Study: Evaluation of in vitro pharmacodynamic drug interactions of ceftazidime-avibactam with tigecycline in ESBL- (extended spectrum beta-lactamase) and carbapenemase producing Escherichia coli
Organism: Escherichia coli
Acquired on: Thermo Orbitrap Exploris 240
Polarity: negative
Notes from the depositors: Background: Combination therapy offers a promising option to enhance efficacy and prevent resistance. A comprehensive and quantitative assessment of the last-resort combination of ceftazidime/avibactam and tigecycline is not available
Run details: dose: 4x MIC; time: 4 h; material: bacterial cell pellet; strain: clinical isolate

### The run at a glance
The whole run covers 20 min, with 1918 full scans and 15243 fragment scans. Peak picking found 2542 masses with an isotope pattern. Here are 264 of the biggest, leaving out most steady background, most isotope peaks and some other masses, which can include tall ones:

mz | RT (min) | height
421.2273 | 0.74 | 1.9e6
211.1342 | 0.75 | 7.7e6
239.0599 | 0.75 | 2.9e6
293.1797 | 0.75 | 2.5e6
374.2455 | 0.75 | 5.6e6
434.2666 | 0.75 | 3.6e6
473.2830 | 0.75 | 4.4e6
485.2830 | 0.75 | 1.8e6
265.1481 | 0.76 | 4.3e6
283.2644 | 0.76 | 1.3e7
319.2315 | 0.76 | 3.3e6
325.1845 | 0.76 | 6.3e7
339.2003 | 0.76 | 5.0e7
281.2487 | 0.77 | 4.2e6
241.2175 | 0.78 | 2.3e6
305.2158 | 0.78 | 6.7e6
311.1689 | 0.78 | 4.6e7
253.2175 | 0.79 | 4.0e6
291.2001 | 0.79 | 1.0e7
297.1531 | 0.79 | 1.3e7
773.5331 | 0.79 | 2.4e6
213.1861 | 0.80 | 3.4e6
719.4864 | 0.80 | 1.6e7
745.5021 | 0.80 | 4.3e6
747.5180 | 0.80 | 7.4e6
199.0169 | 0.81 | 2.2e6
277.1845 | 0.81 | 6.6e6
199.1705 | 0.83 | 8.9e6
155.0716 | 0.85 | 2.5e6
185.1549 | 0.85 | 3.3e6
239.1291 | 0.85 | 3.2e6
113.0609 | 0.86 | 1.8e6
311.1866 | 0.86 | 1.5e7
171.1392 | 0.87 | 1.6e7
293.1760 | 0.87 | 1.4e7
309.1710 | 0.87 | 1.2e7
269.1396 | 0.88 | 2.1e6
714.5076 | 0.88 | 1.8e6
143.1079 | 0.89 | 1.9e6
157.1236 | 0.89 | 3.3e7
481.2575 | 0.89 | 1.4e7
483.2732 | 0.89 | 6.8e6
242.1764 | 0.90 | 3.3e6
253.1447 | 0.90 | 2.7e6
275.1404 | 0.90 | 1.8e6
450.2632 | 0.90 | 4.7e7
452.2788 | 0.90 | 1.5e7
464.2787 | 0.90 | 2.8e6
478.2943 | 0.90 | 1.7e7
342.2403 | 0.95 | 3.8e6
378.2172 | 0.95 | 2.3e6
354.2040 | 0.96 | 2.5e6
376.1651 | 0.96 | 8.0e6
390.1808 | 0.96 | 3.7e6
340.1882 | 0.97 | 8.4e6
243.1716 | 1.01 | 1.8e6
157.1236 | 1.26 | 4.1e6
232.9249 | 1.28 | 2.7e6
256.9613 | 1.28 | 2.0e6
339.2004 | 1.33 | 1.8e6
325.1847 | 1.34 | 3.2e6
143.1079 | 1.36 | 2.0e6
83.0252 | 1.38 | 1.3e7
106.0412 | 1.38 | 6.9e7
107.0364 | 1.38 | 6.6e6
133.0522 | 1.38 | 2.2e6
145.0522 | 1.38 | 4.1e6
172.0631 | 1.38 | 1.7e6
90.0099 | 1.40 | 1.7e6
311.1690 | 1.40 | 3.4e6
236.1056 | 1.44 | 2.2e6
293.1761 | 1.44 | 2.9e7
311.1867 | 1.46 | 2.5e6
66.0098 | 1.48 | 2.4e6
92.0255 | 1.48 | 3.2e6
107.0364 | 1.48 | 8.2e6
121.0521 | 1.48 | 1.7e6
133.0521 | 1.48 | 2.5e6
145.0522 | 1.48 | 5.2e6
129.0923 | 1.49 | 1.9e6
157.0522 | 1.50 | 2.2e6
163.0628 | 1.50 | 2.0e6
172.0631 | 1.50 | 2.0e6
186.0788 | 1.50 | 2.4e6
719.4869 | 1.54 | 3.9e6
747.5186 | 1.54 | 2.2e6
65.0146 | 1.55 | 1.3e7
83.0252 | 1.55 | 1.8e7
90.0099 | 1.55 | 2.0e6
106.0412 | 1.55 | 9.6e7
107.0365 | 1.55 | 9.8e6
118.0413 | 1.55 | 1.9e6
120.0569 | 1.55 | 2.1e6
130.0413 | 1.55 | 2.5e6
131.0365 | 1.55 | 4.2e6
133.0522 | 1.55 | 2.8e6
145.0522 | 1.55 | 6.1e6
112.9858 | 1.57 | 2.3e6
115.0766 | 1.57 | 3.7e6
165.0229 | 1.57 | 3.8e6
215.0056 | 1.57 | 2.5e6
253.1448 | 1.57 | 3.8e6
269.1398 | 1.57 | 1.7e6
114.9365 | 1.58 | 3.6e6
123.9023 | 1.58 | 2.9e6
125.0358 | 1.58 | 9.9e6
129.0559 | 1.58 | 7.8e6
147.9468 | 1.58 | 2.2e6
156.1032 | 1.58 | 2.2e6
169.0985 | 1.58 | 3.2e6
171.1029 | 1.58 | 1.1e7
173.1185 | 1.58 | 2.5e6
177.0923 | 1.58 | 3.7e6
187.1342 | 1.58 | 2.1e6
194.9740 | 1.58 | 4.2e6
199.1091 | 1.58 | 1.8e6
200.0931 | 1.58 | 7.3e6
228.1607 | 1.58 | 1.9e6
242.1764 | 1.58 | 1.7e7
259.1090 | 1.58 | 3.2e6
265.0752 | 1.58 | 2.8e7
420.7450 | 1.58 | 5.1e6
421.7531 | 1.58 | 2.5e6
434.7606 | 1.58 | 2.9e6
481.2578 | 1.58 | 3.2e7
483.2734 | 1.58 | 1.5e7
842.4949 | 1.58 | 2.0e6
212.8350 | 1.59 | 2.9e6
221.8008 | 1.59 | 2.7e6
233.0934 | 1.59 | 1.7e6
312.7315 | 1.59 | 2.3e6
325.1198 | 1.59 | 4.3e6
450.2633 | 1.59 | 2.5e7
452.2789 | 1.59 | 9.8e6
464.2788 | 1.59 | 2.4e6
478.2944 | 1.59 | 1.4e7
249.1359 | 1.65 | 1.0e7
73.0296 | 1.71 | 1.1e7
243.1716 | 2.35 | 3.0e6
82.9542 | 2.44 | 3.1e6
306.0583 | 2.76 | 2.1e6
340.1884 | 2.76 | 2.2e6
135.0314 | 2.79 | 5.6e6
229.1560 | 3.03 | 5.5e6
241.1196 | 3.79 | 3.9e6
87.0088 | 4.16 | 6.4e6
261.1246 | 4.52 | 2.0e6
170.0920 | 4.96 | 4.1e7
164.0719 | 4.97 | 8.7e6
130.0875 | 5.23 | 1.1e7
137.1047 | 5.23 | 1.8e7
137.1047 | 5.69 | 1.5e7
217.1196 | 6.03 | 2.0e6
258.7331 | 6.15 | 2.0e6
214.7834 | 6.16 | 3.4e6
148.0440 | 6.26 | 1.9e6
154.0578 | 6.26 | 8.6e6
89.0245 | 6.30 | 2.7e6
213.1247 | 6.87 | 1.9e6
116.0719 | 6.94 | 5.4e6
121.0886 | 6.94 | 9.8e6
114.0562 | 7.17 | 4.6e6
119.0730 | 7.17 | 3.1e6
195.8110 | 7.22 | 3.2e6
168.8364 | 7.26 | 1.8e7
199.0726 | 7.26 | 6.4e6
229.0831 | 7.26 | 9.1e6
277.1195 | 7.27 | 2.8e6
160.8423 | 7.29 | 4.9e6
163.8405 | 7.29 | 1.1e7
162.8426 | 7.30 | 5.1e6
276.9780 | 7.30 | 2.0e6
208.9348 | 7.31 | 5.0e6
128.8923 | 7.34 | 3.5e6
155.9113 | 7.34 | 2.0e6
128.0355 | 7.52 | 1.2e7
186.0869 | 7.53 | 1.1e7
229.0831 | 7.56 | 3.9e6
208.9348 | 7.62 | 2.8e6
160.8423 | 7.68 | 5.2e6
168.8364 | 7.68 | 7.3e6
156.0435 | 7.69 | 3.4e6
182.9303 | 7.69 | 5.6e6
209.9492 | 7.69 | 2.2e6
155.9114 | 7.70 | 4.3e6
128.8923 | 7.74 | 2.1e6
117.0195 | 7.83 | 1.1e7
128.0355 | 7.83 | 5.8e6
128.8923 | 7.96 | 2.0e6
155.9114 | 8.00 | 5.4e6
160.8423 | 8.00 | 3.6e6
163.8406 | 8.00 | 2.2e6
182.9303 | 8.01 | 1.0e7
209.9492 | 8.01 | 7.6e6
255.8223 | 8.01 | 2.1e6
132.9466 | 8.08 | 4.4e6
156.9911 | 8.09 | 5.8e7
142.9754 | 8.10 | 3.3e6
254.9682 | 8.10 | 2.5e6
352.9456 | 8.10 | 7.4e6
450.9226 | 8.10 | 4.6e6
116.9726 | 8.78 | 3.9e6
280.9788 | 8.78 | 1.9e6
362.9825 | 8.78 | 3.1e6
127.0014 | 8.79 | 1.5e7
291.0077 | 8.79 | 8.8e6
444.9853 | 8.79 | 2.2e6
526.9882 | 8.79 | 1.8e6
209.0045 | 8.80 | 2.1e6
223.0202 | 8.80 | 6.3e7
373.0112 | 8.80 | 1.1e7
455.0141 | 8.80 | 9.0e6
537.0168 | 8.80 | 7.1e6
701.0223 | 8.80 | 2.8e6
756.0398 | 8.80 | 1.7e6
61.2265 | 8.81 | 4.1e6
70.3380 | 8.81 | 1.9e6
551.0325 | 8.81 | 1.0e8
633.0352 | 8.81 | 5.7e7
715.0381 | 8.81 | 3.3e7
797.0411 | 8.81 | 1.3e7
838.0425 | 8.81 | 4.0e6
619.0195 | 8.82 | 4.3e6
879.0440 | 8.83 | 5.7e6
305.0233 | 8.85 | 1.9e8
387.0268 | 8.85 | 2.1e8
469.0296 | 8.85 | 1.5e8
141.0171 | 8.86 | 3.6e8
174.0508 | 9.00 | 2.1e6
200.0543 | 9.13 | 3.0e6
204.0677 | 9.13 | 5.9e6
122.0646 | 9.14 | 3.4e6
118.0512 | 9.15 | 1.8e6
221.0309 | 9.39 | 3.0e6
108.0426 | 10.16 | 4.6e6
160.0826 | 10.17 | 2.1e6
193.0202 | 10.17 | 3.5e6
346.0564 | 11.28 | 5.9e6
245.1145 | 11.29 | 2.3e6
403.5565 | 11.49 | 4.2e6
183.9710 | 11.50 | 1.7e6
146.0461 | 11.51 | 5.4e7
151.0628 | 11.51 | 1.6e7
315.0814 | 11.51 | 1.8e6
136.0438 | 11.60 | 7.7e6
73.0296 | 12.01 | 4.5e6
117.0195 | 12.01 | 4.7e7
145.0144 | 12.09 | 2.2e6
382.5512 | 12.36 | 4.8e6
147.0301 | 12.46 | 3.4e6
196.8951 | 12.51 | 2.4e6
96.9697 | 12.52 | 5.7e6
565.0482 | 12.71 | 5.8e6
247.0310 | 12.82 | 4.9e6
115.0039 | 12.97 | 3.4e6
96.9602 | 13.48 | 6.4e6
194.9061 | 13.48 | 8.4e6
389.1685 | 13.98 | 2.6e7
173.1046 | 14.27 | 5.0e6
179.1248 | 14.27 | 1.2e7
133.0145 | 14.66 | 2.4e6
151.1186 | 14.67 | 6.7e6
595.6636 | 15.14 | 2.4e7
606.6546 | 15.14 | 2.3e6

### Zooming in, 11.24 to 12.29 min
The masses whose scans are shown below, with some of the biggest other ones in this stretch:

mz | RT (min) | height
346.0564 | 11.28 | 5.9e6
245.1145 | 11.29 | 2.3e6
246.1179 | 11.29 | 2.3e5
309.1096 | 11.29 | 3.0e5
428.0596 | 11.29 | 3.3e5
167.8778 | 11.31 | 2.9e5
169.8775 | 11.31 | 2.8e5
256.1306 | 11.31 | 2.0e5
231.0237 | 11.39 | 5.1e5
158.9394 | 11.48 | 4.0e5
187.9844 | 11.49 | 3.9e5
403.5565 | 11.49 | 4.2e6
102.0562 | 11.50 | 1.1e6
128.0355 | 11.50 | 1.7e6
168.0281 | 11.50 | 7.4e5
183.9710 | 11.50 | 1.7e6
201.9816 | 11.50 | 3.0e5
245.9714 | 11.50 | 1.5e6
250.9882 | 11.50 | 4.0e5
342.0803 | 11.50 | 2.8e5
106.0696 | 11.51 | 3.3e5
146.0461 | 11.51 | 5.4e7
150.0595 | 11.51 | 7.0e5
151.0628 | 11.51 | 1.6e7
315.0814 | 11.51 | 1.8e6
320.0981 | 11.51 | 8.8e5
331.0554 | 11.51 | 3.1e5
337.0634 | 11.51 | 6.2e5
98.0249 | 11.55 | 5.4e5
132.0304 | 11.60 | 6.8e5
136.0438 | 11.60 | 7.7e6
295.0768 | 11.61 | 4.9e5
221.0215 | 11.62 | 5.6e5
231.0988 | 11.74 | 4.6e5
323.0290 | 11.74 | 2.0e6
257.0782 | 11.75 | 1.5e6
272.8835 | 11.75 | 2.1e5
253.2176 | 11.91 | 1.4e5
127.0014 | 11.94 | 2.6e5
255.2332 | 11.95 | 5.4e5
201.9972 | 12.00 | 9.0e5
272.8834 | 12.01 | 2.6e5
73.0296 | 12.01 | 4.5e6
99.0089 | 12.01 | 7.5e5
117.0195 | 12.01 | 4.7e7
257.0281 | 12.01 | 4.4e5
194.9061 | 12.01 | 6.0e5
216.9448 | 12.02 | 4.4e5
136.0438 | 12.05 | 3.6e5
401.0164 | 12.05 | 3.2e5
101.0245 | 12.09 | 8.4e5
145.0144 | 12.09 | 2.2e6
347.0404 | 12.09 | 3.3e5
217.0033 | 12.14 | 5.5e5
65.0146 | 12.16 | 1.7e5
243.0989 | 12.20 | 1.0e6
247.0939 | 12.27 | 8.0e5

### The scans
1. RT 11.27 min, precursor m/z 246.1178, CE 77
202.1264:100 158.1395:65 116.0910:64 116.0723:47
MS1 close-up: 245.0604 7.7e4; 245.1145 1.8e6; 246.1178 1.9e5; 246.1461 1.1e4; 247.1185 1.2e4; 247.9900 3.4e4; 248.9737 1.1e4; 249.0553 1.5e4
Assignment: Ion formula C10H17N2O5-; adduct and structure open. The selected precursor is its M+1 isotope peak.

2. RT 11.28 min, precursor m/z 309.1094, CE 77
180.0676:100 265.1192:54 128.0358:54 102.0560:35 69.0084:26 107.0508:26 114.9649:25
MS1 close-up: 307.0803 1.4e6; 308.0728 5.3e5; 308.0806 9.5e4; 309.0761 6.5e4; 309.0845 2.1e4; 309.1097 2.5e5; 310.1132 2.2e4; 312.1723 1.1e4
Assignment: Ion formula C14H17N2O6-; adduct and structure open. Estimated probability 0.99.
Peak formulas, by exact mass:
- m/z 102.0560 C4H8NO2-
- m/z 107.0508 C7H7O-
- m/z 128.0358 C5H6NO3- loss of C9H11NO3
- m/z 180.0676 C9H10NO3- loss of C5H7NO3
- m/z 265.1192 C13H17N2O4- loss of CO2

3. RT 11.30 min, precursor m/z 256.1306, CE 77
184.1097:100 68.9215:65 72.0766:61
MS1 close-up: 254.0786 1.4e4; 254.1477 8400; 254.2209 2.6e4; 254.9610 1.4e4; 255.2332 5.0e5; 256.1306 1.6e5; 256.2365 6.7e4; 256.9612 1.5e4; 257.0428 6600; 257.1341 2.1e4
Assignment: Tentative composition C11H18N3O4-.

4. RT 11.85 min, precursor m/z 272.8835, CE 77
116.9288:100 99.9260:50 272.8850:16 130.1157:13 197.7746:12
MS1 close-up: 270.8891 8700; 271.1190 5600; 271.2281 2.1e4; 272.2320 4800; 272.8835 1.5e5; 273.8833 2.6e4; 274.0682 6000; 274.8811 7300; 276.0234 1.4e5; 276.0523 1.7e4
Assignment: Likely inorganic or metal-containing ion. Estimated probability 0.65.

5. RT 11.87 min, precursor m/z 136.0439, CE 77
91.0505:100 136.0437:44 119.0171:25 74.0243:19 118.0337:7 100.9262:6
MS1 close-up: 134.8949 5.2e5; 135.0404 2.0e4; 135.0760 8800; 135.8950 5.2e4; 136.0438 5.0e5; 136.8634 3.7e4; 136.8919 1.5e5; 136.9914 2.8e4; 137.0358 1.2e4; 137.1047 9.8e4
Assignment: Tentative composition C4H10NO2S-.

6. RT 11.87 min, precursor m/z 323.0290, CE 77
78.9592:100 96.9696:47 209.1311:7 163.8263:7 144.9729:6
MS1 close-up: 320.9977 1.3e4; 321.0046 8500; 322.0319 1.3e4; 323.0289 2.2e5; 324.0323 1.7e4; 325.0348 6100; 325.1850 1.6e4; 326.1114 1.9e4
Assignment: [M-H]- of C9H13N2O9P; probably Uridine monophosphate, O=c1nc(O)ccn1C1OC(COP(=O)(O)O)C(O)C1O or a near isomer. Estimated probability 0.80.
Peak formulas, by exact mass:
- m/z 78.9592 O3P-
- m/z 96.9696 H2O4P-
Chance of each structure for C9H13N2O9P [M-H]-:
- 44% Uridine monophosphate, O=c1nc(O)ccn1C1OC(COP(=O)(O)O)C(O)C1O
- 8% pseudouridine 5'-phosphate, O=c1[nH]cc(C2OC(COP(=O)(O)O)C(O)C2O)c(=O)[nH]1
- 3% O=[N+]([O-])c1ccn(C2OC(COP(=O)(O)O)C(O)C2O)c1
- 45% something else

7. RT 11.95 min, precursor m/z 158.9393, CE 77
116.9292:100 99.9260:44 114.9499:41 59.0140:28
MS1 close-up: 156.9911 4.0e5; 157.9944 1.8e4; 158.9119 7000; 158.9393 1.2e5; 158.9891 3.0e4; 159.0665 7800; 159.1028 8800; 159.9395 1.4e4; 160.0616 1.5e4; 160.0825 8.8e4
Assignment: Likely inorganic or metal-containing ion. Estimated probability 0.80.

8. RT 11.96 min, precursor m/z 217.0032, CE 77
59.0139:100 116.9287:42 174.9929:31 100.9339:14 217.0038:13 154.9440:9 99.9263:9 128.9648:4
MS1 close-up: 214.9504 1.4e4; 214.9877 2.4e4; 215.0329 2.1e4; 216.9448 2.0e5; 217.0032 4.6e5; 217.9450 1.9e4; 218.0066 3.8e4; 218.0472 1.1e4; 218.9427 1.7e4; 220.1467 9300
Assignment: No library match. Formula: undetermined. Losses from the precursor: C2H2O to 174.9929.

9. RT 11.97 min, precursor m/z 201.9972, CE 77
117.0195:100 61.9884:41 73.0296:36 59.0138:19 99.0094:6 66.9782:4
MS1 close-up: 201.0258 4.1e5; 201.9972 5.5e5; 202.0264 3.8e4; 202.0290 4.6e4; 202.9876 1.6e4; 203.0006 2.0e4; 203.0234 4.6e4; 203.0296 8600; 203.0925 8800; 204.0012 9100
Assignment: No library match. Formula: undetermined.

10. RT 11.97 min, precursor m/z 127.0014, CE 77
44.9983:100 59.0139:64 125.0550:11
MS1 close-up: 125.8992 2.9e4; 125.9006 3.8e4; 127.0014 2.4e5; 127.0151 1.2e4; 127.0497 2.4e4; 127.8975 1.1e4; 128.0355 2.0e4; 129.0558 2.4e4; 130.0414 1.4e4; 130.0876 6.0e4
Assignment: Probably not a sample metabolite as such: salt cluster ion, C3H4O4Na-. A better scan would help confirm this. Estimated probability 0.95.

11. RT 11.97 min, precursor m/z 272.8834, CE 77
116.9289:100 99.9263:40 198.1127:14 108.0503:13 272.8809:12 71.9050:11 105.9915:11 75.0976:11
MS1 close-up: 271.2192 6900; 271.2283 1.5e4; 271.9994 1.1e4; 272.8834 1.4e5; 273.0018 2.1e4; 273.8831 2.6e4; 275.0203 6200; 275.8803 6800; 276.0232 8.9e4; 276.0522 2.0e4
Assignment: Likely inorganic or metal-containing ion. A better scan would help confirm this. Estimated probability 0.78.

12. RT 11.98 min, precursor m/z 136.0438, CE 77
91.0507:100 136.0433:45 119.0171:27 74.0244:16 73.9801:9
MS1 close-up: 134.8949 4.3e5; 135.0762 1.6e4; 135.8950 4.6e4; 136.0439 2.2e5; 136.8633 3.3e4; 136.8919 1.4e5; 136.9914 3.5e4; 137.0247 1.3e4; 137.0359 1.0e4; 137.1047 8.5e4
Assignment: Tentative composition C4H10NO2S-.

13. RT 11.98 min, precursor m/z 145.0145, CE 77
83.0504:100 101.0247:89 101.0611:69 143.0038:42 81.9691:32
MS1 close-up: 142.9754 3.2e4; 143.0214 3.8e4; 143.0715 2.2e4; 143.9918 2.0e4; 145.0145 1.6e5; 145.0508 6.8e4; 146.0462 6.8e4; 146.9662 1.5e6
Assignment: Ion formula C5H5O5-; adduct and structure open. Some main peaks are unassigned, so the spectrum may be mixed.

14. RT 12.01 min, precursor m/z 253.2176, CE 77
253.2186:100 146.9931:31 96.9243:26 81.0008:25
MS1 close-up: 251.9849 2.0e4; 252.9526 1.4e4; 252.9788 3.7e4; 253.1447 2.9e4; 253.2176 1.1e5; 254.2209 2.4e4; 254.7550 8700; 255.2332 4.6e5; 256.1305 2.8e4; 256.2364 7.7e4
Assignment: Ion formula C16H29O2-; adduct and structure open.

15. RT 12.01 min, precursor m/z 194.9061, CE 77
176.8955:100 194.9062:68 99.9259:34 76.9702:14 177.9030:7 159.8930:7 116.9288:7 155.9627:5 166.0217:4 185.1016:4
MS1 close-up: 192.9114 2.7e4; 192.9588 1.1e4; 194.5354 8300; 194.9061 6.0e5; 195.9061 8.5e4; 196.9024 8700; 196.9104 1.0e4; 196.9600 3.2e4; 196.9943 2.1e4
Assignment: Likely inorganic or metal-containing ion. Estimated probability 0.80.

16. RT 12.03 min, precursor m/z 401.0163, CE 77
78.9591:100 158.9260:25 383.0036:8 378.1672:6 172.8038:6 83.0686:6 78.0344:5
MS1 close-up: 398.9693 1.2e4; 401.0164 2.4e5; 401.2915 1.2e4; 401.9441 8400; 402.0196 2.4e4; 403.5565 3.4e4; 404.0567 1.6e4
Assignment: Tentatively TDP, Cc1cn(C2CC(O)C(COP(=O)(O)OP(=O)(O)O)O2)c(=O)[nH]c1=O (C10H16N2O11P2, [M-H]-). Estimated probability 0.61.
Peak formulas, by exact mass:
- m/z 78.0344 C5H4N-
- m/z 78.9591 O3P-
Chance of each structure for C10H16N2O11P2 [M-H]-:
- 61% TDP, Cc1cn(C2CC(O)C(COP(=O)(O)OP(=O)(O)O)O2)c(=O)[nH]c1=O
- 15% Thymidine-3',5'-diphosphate, Cc1cn(C2CC(OP(=O)(O)O)C(COP(=O)(O)O)O2)c(=O)[nH]c1=O
- 12% Cc1cn(C2CC(OP(=O)(O)OP(=O)(O)O)C(CO)O2)c(=O)[nH]c1=O
- 12% something else

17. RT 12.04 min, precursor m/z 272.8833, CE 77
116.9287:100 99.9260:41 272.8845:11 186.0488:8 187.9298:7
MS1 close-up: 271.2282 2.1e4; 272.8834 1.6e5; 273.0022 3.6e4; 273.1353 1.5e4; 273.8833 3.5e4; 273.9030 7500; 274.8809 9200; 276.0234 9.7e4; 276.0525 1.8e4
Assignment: Likely inorganic or metal-containing ion. Estimated probability 0.65.

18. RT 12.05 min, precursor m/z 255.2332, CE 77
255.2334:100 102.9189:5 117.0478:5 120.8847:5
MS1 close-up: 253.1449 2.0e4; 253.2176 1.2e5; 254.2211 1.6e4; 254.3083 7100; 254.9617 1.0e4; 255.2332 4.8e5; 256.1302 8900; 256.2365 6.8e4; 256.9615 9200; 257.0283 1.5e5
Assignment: Ion formula C16H31O2-; adduct and structure open.

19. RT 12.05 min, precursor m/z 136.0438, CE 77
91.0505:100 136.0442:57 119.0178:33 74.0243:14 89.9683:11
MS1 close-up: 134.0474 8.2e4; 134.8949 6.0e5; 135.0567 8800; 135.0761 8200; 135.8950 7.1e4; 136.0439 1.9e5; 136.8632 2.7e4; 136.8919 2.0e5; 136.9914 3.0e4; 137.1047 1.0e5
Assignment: Tentative composition C4H10NO2S-.

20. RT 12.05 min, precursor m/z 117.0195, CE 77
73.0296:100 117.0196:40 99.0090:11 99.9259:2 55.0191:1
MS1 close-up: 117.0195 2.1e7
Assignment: Tentatively Succinic acid, O=C(O)CCC(=O)O or a related isomer (C4H6O4, [M-H]-). Estimated probability 0.62.
Peak formulas, by exact mass:
- m/z 73.0296 C3H5O2- loss of CO2
- m/z 99.0090 C4H3O3- loss of H2O
- m/z 117.0196 precursor
Chance of each structure for C4H6O4 [M-H]-:
- 44% Succinic acid, O=C(O)CCC(=O)O
- 56% something else

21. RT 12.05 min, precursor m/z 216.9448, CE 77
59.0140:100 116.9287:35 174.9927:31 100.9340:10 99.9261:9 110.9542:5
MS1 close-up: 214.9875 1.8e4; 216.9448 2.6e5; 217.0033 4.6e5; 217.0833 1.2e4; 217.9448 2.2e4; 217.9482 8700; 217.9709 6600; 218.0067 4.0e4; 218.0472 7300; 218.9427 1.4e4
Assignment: Likely inorganic or metal-containing ion. A better scan would help confirm this. Estimated probability 0.78. The spectrum may be mixed.

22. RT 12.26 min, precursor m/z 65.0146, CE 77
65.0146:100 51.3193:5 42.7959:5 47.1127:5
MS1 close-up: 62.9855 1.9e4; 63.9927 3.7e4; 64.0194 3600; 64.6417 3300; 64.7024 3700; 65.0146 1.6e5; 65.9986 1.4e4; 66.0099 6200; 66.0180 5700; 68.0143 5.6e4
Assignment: Ion formula C3HN2-; adduct and structure open. A better scan would help confirm this.

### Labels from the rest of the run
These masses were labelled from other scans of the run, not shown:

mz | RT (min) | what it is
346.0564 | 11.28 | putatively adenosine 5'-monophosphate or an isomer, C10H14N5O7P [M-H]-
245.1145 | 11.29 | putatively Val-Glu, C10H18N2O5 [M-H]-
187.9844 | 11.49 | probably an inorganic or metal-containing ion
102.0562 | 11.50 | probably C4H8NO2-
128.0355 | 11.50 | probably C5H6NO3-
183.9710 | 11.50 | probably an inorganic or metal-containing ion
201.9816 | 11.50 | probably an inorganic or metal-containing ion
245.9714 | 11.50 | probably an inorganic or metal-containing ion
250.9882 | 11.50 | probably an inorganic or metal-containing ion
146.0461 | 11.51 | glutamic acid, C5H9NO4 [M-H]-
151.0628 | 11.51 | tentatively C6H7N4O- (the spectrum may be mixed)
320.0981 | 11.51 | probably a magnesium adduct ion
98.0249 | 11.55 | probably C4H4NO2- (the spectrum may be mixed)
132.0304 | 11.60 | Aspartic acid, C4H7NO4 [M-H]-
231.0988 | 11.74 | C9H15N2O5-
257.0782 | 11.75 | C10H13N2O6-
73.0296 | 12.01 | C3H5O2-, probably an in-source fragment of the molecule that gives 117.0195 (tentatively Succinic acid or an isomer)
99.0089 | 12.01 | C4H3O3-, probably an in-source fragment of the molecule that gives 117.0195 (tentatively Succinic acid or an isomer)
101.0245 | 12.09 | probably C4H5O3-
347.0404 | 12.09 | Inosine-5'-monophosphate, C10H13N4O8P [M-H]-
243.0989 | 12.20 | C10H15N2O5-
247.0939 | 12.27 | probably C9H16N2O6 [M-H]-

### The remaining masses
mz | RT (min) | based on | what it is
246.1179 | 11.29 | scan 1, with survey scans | probably an isotope peak of 245.1145
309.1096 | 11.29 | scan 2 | C14H17N2O6-
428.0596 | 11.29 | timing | probably [M-H+CH3COONa]- of the molecule that gives 346.0564 (putatively adenosine 5'-monophosphate or an isomer)
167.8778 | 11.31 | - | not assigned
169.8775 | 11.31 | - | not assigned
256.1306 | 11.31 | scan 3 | tentatively C11H18N3O4-
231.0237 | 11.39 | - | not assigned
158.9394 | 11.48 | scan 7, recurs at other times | probably an inorganic or metal-containing ion (perhaps background, or a peak's tail)
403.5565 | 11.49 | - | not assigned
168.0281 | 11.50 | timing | probably [M+Na-2H]- of the molecule that gives 146.0461 (glutamic acid)
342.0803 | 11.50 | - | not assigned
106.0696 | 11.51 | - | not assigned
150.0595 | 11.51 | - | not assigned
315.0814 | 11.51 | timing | probably [2M+Na-2H]- of the molecule that gives 146.0461 (glutamic acid)
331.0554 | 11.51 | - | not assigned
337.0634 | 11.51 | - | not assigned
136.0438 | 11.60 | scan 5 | tentatively C4H10NO2S-
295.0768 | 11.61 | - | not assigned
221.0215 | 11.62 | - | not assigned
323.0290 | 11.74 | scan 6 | likely Uridine monophosphate or an isomer, C9H13N2O9P [M-H]-
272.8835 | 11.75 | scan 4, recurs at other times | probably an inorganic or metal-containing ion (perhaps background, or a peak's tail)
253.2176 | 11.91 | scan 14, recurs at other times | probably C16H29O2- (perhaps background, or a peak's tail)
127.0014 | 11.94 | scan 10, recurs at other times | probably a salt cluster ion (perhaps background, or a peak's tail)
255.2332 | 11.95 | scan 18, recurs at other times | probably C16H31O2- (perhaps background, or a peak's tail)
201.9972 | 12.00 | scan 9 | not assigned
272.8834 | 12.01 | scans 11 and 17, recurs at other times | probably an inorganic or metal-containing ion (perhaps background, or a peak's tail)
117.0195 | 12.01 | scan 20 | tentatively Succinic acid or an isomer, C4H6O4 [M-H]-
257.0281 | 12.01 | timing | probably [2M+Na-2H]- of the molecule that gives 117.0195 (tentatively Succinic acid or an isomer)
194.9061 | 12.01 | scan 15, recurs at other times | probably an inorganic or metal-containing ion (perhaps background, or a peak's tail)
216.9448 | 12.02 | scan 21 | probably an inorganic or metal-containing ion
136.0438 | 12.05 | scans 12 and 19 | tentatively C4H10NO2S-
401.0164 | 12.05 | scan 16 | tentatively TDP, C10H16N2O11P2 [M-H]-
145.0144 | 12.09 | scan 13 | probably C5H5O5- (the spectrum may be mixed)
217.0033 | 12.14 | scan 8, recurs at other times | not assigned (perhaps background, or a peak's tail)
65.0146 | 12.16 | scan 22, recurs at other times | probably C3HN2- (perhaps background, or a peak's tail)

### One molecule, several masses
- At 11.28 min, 2 masses probably come from one molecule, putatively adenosine 5'-monophosphate or an isomer (C10H14N5O7P): 346.0564 [M-H]- and 428.0596 [M-H+CH3COONa]-.
- At 11.51 min, 3 masses probably come from one molecule, glutamic acid (C5H9NO4): 146.0461 [M-H]-, 168.0281 [M+Na-2H]- and 315.0814 [2M+Na-2H]-.
- At 12.01 min, 4 masses probably come from one molecule, tentatively Succinic acid or an isomer (C4H6O4): 117.0195 [M-H]-, 257.0281 [2M+Na-2H]-, 73.0296 fragment and 99.0089 fragment.